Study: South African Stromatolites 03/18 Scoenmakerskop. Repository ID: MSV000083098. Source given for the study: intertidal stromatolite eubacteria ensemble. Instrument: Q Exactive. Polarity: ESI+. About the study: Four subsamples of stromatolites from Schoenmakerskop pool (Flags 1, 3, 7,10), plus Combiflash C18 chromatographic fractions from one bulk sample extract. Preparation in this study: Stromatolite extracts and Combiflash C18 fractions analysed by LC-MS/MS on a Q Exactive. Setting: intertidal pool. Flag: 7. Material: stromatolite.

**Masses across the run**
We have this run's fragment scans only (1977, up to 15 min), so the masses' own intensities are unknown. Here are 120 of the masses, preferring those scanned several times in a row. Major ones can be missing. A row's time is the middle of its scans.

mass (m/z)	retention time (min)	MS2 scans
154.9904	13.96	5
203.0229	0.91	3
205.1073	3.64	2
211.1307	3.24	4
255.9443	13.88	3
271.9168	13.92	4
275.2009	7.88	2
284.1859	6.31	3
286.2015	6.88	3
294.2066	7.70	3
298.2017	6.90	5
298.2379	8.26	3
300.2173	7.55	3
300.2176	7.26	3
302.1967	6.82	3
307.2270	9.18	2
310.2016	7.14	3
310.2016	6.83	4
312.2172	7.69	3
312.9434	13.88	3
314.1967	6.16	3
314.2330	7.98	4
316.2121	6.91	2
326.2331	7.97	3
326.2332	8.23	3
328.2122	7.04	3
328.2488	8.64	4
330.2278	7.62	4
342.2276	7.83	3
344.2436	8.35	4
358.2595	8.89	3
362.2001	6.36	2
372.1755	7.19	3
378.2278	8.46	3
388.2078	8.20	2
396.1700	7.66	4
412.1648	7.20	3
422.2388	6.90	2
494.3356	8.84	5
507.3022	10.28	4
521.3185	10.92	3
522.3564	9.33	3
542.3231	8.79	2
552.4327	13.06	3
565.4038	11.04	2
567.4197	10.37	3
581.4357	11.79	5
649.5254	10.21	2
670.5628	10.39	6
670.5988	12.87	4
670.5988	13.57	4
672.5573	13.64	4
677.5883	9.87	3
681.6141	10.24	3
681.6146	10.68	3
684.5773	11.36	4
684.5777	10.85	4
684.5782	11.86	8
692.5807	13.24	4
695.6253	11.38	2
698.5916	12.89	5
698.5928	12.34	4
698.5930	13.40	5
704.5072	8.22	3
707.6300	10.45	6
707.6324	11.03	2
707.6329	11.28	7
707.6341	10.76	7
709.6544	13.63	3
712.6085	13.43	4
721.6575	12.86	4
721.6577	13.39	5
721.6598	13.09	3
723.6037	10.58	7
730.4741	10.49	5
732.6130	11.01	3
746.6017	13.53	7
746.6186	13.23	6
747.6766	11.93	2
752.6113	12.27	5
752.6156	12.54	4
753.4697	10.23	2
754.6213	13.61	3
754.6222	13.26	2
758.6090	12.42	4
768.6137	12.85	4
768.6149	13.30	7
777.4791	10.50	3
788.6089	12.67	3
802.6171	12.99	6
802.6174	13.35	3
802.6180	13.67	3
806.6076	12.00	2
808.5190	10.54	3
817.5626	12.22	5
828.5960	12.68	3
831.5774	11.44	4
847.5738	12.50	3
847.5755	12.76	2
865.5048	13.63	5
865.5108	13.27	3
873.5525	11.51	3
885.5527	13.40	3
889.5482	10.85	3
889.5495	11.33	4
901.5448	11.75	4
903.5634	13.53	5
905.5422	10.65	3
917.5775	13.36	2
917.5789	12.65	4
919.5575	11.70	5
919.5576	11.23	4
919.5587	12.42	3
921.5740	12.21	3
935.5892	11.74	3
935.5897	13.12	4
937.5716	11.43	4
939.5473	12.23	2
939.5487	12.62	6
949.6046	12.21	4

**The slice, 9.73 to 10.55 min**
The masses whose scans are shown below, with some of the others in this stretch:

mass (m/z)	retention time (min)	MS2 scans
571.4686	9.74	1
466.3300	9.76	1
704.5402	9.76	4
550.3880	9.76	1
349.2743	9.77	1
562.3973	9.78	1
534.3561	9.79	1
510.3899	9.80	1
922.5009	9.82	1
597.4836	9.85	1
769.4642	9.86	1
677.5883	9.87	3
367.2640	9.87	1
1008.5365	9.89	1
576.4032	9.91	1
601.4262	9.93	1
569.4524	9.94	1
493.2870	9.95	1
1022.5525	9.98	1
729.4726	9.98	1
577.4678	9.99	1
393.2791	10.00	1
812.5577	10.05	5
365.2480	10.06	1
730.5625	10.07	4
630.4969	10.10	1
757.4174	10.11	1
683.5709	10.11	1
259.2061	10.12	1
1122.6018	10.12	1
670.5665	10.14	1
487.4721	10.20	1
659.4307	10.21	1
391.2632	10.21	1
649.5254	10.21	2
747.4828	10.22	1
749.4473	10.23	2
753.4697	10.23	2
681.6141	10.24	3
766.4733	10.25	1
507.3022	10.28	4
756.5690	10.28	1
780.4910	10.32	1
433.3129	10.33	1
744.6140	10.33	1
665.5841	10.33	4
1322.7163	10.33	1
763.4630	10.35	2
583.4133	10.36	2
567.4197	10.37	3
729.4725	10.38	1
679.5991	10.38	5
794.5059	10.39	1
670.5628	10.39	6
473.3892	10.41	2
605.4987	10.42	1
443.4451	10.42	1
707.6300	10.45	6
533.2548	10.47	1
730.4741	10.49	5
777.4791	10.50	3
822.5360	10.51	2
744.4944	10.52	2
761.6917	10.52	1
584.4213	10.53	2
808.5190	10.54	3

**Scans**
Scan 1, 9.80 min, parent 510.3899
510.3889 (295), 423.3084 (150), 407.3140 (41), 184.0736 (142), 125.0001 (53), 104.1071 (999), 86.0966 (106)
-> Probably LPC O-18:0, C26H56NO6P, as [M+H]+. Estimated probability 0.75.
Annotated peaks: 510.3889 C26H57NO6P+ precursor; 184.0736 C5H15NO4P+; 125.0001 C2H6O4P+; 104.1071 C5H14NO+; 86.0966 C5H12N+

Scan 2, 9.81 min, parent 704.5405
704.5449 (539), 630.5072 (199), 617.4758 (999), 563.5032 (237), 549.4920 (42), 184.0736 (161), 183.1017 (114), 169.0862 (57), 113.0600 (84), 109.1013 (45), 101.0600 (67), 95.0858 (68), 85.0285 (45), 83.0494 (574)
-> By mass alone: 113.0600 C6H9O2+, 101.0600 C5H9O2+, 95.0858 C7H11+, 83.0494 C5H7O+. Formula candidates: C35H75N3NaO9+, score 0.35.

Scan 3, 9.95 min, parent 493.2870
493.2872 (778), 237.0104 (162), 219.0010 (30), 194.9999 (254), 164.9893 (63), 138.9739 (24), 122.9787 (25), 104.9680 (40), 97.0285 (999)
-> By mass alone: 97.0285 C5H5O2+. Formula candidates: C21H41N4O9+, score 0.29.

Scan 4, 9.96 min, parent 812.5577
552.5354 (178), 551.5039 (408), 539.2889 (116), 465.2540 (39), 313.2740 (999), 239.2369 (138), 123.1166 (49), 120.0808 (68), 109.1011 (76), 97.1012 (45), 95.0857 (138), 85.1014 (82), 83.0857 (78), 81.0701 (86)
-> Fragments are those of a sulfoquinovosyldiacylglycerol. Mass fits SQDG 16:0_16:0, C41H78O12S, as [M+NH4]+.
Annotated peaks: 552.5354 C35H70NO3+; 551.5039 C35H67O4+; 539.2889 C25H47O10S+; 313.2740 C19H37O3+; 239.2369 C16H31O+; 123.1166 C9H15+; 120.0808 C8H10N+; 109.1011 C8H13+; 97.1012 C7H13+; 95.0857 C7H11+; 85.1014 C6H13+; 83.0857 C6H11+; 81.0701 C6H9+

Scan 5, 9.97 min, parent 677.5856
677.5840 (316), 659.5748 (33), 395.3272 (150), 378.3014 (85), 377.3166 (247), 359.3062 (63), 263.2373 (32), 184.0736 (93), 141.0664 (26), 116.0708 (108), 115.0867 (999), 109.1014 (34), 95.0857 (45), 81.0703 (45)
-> Likely formula C41H76N2O5 ([M+H]+, ion C41H77N2O5+). Estimated probability 0.91.
Annotated peaks: 677.5840 C41H77N2O5+ precursor; 395.3272 C23H43N2O3+; 378.3014 C23H40NO3+; 377.3166 C23H41N2O2+; 359.3062 C23H39N2O+; 116.0708 C5H10NO2+; 115.0867 C5H11N2O+; 95.0857 C7H11+; 81.0703 C6H9+
Chance of each structure for C41H76N2O5 [M+H]+: CCCCCCCCC=CCCCCCCCC(=O)OC(C=CCCCCCCCC)CCCCCCC(=O)NC(CCCN)C(=O)O (0.06); CCCCCCCCC=CCCCCCCCC(=O)OC(CCCCCC=CCCCCCCCC)CC(=O)NC(CCCN)C(=O)O (in silico) (0.05); none of these (0.89)

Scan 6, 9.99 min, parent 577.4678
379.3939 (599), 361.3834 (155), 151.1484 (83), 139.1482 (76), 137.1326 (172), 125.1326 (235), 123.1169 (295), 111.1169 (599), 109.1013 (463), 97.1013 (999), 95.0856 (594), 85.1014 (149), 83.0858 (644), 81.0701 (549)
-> C32H64O8, [M+H]+: CC(O)CCCCCCCCCCCCCCCCCCCCCC(O)CCOC1OC(CO)C(O)C(O)C1O or an isomer (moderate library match). Branching and double-bond position are not determined by this spectrum.
Annotated peaks: 379.3939 C26H51O+ (loss of C6H14O7); 151.1484 C11H19+; 139.1482 C10H19+; 137.1326 C10H17+; 125.1326 C9H17+; 123.1169 C9H15+; 111.1169 C8H15+; 109.1013 C8H13+; 97.1013 C7H13+; 95.0856 C7H11+

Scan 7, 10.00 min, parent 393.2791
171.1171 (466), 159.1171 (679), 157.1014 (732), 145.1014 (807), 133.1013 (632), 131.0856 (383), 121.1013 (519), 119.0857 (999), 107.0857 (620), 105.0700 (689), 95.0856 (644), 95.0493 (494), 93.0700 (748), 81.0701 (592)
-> Likely formula C27H36O2 ([M+H]+, ion C27H37O2+). Estimated probability 0.75. Likely class: Prenol lipids.
Annotated peaks: 171.1171 C13H15+; 159.1171 C12H15+; 157.1014 C12H13+; 145.1014 C11H13+; 133.1013 C10H13+; 131.0856 C10H11+; 121.1013 C9H13+; 119.0857 C9H11+; 107.0857 C8H11+; 105.0700 C8H9+; 95.0856 C7H11+; 95.0493 C6H7O+; 93.0700 C7H9+; 81.0701 C6H9+
Chance of each structure for C27H36O2 [M+H]+: 3-hydroxy-10'-apo-alpha-carotenal, CC(C=CC=O)=CC=CC=C(C)C=CC=C(C)C=CC1C(C)=CC(O)CC1(C)C (0.21); none of these (0.79)

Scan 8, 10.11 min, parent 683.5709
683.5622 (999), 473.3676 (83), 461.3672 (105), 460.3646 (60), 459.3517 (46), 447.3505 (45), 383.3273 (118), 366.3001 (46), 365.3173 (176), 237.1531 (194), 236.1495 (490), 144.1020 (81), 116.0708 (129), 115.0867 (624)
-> By mass alone: 144.1020 C7H14NO2+, 116.0708 C5H10NO2+, 115.0867 C5H11N2O+.

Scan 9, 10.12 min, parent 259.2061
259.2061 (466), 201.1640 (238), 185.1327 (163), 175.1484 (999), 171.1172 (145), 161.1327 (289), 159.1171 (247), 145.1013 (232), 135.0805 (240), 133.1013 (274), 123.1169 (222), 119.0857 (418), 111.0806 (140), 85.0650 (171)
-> The ion is C18H27O+. Estimated probability 1.00. Likely class: Prenol lipids. Possibly formed in the source.
Annotated peaks: 259.2061 C18H27O+ precursor; 201.1640 C15H21+ (loss of C3H6O); 185.1327 C14H17+ (loss of C4H10O); 175.1484 C13H19+ (loss of C5H8O); 171.1172 C13H15+ (loss of C5H12O); 161.1327 C12H17+ (loss of C6H10O); 159.1171 C12H15+ (loss of C6H12O); 145.1013 C11H13+ (loss of C7H14O); 135.0805 C9H11O+ (loss of C9H16); 133.1013 C10H13+ (loss of C8H14O); 123.1169 C9H15+ (loss of C9H12O); 119.0857 C9H11+ (loss of C9H16O); 111.0806 C7H11O+ (loss of C11H16); 85.0650 C5H9O+ (loss of C13H18)

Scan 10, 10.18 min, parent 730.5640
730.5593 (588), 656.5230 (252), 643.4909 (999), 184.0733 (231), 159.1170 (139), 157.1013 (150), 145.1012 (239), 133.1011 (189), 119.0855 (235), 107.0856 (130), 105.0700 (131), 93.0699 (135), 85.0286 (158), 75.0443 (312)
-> By mass alone: 159.1170 C12H15+, 157.1013 C12H13+, 145.1012 C11H13+, 133.1011 C10H13+, 119.0855 C9H11+, 107.0856 C8H11+, 105.0700 C8H9+, 93.0699 C7H9+, 85.0286 C4H5O2+, 75.0443 C3H7O2+.

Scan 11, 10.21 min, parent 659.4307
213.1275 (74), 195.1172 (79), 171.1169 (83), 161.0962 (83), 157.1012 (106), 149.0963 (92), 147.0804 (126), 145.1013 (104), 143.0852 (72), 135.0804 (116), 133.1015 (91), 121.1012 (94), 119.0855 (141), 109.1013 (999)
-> Putatively Fucoxanthin (C42H58O6, [M+H]+): CC1(O)CC(OC(C)=O)CC(C)(C)C1=C=CC(C)=CC=CC(C)=CC=CC=C(C)C=CC=C(C)C(=O)CC12OC1(C)CC(O)CC2(C)C Stereochemistry is not determined.
Annotated peaks: 213.1275 C15H17O+; 195.1172 C15H15+; 171.1169 C13H15+; 161.0962 C11H13O+; 157.1012 C12H13+; 149.0963 C10H13O+; 147.0804 C10H11O+; 145.1013 C11H13+; 143.0852 C11H11+; 135.0804 C9H11O+; 133.1015 C10H13+; 121.1012 C9H13+; 119.0855 C9H11+; 109.1013 C8H13+

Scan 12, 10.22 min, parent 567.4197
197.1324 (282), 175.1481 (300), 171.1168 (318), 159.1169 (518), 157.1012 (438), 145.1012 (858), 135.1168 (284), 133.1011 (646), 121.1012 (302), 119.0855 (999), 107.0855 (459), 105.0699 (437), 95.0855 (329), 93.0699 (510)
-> The ion is C40H55O2+. Estimated probability 1.00.
Annotated peaks: 197.1324 C15H17+; 175.1481 C13H19+; 171.1168 C13H15+; 159.1169 C12H15+; 157.1012 C12H13+; 145.1012 C11H13+; 135.1168 C10H15+; 133.1011 C10H13+; 121.1012 C9H13+; 119.0855 C9H11+; 107.0855 C8H11+; 105.0699 C8H9+; 95.0855 C7H11+; 93.0699 C7H9+

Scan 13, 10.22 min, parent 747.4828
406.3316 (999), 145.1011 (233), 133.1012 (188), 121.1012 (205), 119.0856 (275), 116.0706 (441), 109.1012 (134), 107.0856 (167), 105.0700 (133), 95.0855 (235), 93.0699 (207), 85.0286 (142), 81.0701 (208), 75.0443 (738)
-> Best ion formula, uncertain: C46H67O8+. Estimated probability 0.59.
Annotated peaks: 145.1011 C11H13+; 133.1012 C10H13+; 121.1012 C9H13+; 119.0856 C9H11+; 109.1012 C8H13+; 107.0856 C8H11+; 105.0700 C8H9+; 95.0855 C7H11+; 93.0699 C7H9+; 85.0286 C4H5O2+; 81.0701 C6H9+; 75.0443 C3H7O2+

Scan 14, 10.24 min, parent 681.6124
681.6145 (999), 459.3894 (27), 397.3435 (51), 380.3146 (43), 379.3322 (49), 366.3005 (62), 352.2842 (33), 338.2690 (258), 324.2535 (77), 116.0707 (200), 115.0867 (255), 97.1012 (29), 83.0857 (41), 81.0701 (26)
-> Likely formula C41H80N2O5 ([M+H]+, ion C41H81N2O5+). Estimated probability 0.90.
Annotated peaks: 681.6145 C41H81N2O5+ precursor; 397.3435 C23H45N2O3+; 379.3322 C23H43N2O2+; 366.3005 C22H40NO3+; 352.2842 C21H38NO3+; 338.2690 C20H36NO3+; 324.2535 C19H34NO3+; 116.0707 C5H10NO2+; 115.0867 C5H11N2O+; 97.1012 C7H13+; 83.0857 C6H11+; 81.0701 C6H9+
Chance of each structure for C41H80N2O5 [M+H]+: CCCCCCCCCCCCCCCCCCC(=O)OC(CCCCCCCC)CCCCCCCC(=O)NC(CCCN)C(=O)O (0.04); CCCCCCCCCCCCCCCCCCCCC(=O)OC(CCCCCCC)CCCCCCC(=O)NC(CCCN)C(=O)O (0.03); CCCCCCCCCCCCCCCCCC(=O)OC(CCCCCCCCC)CCCCCCCC(=O)NC(CCCN)C(=O)O (0.03); none of these (0.90)

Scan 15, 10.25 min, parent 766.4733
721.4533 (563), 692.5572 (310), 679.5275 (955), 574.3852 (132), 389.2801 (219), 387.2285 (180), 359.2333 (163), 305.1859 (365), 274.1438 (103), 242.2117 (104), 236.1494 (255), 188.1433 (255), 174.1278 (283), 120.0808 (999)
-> Neutral losses: CH3NO to 721.4533. By mass alone: 174.1278 C12H16N+, 120.0808 C8H10N+. Possible markers: 120.0808 (phenylalanine immonium).

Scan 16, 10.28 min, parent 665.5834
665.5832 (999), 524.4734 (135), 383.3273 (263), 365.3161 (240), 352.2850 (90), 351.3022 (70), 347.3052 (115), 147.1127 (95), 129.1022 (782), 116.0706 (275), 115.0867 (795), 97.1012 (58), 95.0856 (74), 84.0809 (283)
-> Likely formula C40H76N2O5 ([M+H]+, ion C40H77N2O5+). Estimated probability 0.97.
Annotated peaks: 665.5832 C40H77N2O5+ precursor; 383.3273 C22H43N2O3+; 365.3161 C22H41N2O2+; 352.2850 C21H38NO3+; 351.3022 C21H39N2O2+; 347.3052 C22H39N2O+; 147.1127 C6H15N2O2+; 129.1022 C6H13N2O+; 116.0706 C5H10NO2+; 115.0867 C5H11N2O+; 97.1012 C7H13+; 95.0856 C7H11+; 84.0809 C5H10N+
Chance of each structure for C40H76N2O5 [M+H]+: CCCCCCCCC=CCCCCCCCC(=O)OC(CCCCCCCC)CCCCCCCC(=O)NC(CCCN)C(=O)O (0.07); CCCCCCCCCCCCCC(CC(=O)NC(CCCN)C(=O)O)OC(=O)CCCCCCCCCC1CC1CCCCCC (0.06); CCCCCCCCC=CCCCCCCCC(=O)OC(CCCCCCCCCCCCCC)CC(=O)NC(CCCN)C(=O)O (in silico) (0.06); none of these (0.81)

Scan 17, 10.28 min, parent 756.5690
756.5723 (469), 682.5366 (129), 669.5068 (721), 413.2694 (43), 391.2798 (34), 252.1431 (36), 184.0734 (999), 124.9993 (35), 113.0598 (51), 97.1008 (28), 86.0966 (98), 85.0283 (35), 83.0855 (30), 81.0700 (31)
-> By mass alone: 113.0598 C6H9O2+, 86.0966 C5H12N+.

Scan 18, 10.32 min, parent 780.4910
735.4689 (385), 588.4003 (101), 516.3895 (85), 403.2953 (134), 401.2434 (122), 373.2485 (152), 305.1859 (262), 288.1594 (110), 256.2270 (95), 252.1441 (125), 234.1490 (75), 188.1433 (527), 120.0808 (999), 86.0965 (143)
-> Likely formula C43H62N4O8 ([M+NH4]+, ion C43H66N5O8+). Estimated probability 0.95.
Annotated peaks: 735.4689 C42H63N4O7+ (loss of CH3NO); 588.4003 C33H54N3O6+ (loss of C10H12N2O2); 403.2953 C24H39N2O3+; 401.2434 C23H33N2O4+; 373.2485 C22H33N2O3+; 305.1859 C17H25N2O3+; 288.1594 C17H22NO3+; 256.2270 C15H30NO2+; 252.1441 C10H22NO6+; 234.1490 C14H20NO2+; 188.1433 C13H18N+; 120.0808 C8H10N+; 86.0965 C5H12N+

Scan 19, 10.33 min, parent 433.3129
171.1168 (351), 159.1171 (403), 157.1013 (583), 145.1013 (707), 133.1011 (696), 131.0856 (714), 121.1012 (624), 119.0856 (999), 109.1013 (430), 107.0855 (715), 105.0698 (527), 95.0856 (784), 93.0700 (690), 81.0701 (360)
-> The ion is C30H41O2+. Estimated probability 0.99.
Annotated peaks: 171.1168 C13H15+; 159.1171 C12H15+; 157.1013 C12H13+; 145.1013 C11H13+; 133.1011 C10H13+; 131.0856 C10H11+; 121.1012 C9H13+; 119.0856 C9H11+; 109.1013 C8H13+; 107.0855 C8H11+; 105.0698 C8H9+; 95.0856 C7H11+; 93.0700 C7H9+; 81.0701 C6H9+

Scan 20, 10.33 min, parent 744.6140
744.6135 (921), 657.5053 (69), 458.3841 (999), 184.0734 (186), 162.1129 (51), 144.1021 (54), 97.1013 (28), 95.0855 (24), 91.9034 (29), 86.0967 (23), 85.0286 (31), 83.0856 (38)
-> Formula candidates: C46H82NO6+, score 0.83. Under C46H82NO6+: assigned ions: 458.3841 C26H52NO5+, 162.1129 C7H16NO3+.

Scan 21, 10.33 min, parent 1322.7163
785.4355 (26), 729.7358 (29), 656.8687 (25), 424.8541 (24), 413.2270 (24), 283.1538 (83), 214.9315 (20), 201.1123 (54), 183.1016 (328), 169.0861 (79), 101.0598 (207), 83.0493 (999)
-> By mass alone: 101.0598 C5H9O2+, 83.0493 C5H7O+.

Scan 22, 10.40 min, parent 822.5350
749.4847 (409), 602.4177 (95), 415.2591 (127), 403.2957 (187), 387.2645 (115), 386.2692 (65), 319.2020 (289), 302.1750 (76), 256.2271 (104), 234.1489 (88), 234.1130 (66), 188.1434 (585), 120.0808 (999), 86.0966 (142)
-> By mass alone: 120.0808 C8H10N+, 86.0966 C5H12N+. Possible markers: 120.0808 (phenylalanine immonium).

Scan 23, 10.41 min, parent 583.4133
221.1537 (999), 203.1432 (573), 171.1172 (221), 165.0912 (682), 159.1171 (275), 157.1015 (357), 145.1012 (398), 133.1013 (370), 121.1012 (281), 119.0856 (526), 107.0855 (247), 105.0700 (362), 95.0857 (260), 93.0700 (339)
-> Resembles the [M+H]+ spectrum of Antheraxanthin (CC(C=CC=C(C)C=CC1=C(C)CC(O)CC1(C)C)=CC=CC=C(C)C=CC=C(C)C=CC12OC1(C)CC(O)CC2(C)C, m/z 585.4302); the precursor differs by -H2. Ion C40H55O3+, neutral C40H54O3. Treat the relationship as a lead only.
Annotated peaks: 221.1537 C14H21O2+; 203.1432 C14H19O+; 171.1172 C13H15+; 165.0912 C10H13O2+; 159.1171 C12H15+; 157.1015 C12H13+; 145.1012 C11H13+; 133.1013 C10H13+; 121.1012 C9H13+; 119.0856 C9H11+; 107.0855 C8H11+; 105.0700 C8H9+; 95.0857 C7H11+; 93.0700 C7H9+

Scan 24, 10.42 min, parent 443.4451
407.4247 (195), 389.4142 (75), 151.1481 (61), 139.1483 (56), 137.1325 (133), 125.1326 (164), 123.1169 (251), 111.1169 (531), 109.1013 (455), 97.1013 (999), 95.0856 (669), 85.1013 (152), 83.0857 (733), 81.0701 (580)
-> Likely formula C28H58O3 ([M+H]+, ion C28H59O3+). Estimated probability 0.99.
Annotated peaks: 407.4247 C28H55O+ (loss of 2 H2O); 389.4142 C28H53+ (loss of 3 H2O); 151.1481 C11H19+; 139.1483 C10H19+; 137.1325 C10H17+; 125.1326 C9H17+; 123.1169 C9H15+; 111.1169 C8H15+; 109.1013 C8H13+; 97.1013 C7H13+; 95.0856 C7H11+; 85.1013 C6H13+; 83.0857 C6H11+; 81.0701 C6H9+
Chance of each structure for C28H58O3 [M+H]+: octacosane-1,10,28-triol, OCCCCCCCCCCCCCCCCCCC(O)CCCCCCCCCO (0.17); octacosane-1,3,27-triol, CC(O)CCCCCCCCCCCCCCCCCCCCCCCC(O)CCO (0.06); none of these (0.77)

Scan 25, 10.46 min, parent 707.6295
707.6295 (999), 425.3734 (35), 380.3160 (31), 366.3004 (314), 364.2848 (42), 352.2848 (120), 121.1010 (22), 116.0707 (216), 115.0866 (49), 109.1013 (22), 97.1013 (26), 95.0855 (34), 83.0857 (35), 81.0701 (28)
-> Formula candidates: C43H83N2O5+, score 0.64. Under C43H83N2O5+: fragments: 425.3734 C25H49N2O3+, 380.3160 C23H42NO3+, 366.3004 C22H40NO3+, 364.2848 C22H38NO3+, 352.2848 C21H38NO3+, 121.1010 C9H13+, 116.0707 C5H10NO2+, 115.0866 C5H11N2O+, 109.1013 C8H13+, 97.1013 C7H13+, 95.0855 C7H11+, 83.0857 C6H11+, 81.0701 C6H9+.

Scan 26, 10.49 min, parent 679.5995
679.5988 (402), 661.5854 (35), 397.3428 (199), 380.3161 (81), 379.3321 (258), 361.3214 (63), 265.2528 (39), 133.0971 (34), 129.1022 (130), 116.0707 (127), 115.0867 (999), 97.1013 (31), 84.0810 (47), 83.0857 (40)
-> Likely formula C41H78N2O5 ([M+H]+, ion C41H79N2O5+). Estimated probability 0.98.
Annotated peaks: 679.5988 C41H79N2O5+ precursor; 397.3428 C23H45N2O3+; 380.3161 C23H42NO3+; 379.3321 C23H43N2O2+; 361.3214 C23H41N2O+; 129.1022 C6H13N2O+; 116.0707 C5H10NO2+; 115.0867 C5H11N2O+; 84.0810 C5H10N+; 83.0857 C6H11+
Chance of each structure for C41H78N2O5 [M+H]+: CCCCCCCCC=CCCCCCCCC(=O)OC(CCCCCCCCCCCCCCC)CC(=O)NC(CCCN)C(=O)O (in silico) (0.10); CCCCCCCCC=CCCCCCCCC(=O)OC(CCCCCCCCC)CCCCCCCC(=O)NC(CCCN)C(=O)O (0.10); none of these (0.80)

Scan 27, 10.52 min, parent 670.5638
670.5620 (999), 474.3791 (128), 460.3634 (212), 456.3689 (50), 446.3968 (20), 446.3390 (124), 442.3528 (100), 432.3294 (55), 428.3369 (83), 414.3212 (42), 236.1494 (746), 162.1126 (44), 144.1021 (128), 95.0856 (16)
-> [M+H]+ of DGTS 29:0, C39H75NO7 (rule-based lipid annotation).
Annotated peaks: 670.5620 C39H76NO7+ precursor; 474.3791 C26H52NO6+ (loss of C13H24O); 460.3634 C25H50NO6+; 456.3689 C26H50NO5+; 442.3528 C25H48NO5+; 428.3369 C24H46NO5+; 414.3212 C23H44NO5+; 236.1494 C10H22NO5+; 162.1126 C7H16NO3+; 144.1021 C7H14NO2+

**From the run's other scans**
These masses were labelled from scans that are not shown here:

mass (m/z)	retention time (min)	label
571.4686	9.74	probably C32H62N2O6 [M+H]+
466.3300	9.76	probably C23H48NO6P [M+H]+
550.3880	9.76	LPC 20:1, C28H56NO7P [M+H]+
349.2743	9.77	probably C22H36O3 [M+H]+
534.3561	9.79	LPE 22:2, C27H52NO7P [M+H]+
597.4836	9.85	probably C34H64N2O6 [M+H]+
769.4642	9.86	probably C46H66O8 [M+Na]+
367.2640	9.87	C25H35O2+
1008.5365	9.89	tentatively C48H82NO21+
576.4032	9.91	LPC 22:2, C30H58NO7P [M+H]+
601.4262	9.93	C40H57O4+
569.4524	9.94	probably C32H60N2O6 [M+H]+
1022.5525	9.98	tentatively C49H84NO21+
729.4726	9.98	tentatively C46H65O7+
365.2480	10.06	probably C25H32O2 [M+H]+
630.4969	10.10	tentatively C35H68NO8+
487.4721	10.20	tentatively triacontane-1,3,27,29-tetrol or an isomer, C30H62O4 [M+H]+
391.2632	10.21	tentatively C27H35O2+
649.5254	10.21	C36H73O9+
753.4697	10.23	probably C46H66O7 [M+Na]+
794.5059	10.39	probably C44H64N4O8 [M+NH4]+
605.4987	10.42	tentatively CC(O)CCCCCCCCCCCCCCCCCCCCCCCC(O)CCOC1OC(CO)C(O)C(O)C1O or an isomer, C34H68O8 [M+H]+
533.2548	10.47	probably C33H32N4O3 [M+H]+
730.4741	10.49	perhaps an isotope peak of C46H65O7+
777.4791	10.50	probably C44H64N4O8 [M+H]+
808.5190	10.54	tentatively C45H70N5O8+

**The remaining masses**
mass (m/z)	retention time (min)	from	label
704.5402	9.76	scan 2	unlabelled
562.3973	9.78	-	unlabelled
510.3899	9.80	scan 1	likely LPC O-18:0, C26H56NO6P [M+H]+
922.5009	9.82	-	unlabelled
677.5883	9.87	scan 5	probably C41H76N2O5 [M+H]+
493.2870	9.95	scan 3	unlabelled
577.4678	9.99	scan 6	tentatively CC(O)CCCCCCCCCCCCCCCCCCCCCC(O)CCOC1OC(CO)C(O)C(O)C1O or an isomer, C32H64O8 [M+H]+
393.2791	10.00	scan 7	probably C27H36O2 [M+H]+
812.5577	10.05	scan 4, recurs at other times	SQDG 16:0_16:0, C41H78O12S [M+NH4]+ (perhaps background, or a peak's tail)
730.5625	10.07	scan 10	unlabelled
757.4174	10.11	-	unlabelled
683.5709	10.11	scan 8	unlabelled
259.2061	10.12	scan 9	C18H27O+
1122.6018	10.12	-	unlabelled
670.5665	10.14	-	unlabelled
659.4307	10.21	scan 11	putatively Fucoxanthin, C42H58O6 [M+H]+
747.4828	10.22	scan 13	tentatively C46H67O8+
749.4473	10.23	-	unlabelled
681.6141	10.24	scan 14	probably C41H80N2O5 [M+H]+
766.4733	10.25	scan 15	unlabelled
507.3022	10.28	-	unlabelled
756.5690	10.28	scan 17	unlabelled
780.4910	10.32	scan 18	probably C43H62N4O8 [M+NH4]+
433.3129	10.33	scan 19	C30H41O2+
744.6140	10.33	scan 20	unlabelled
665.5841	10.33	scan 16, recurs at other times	probably C40H76N2O5 [M+H]+ (perhaps background, or a peak's tail)
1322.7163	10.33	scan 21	unlabelled
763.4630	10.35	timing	probably [M+H]+ of the molecule that gives 780.4910 (C43H62N4O8)
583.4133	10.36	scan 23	probably C40H54O3 [M+H]+
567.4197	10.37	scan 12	C40H55O2+
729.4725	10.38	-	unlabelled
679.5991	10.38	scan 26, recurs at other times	probably C41H78N2O5 [M+H]+ (perhaps background, or a peak's tail)
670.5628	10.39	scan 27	DGTS 29:0, C39H75NO7 [M+H]+
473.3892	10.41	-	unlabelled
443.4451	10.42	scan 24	probably C28H58O3 [M+H]+
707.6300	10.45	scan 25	unlabelled
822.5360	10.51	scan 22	unlabelled
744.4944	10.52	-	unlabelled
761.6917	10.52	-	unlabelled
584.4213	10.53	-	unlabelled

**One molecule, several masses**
- At 10.32 min, 2 masses probably come from one molecule, C43H62N4O8: 780.4910 [M+NH4]+ and 763.4630 [M+H]+.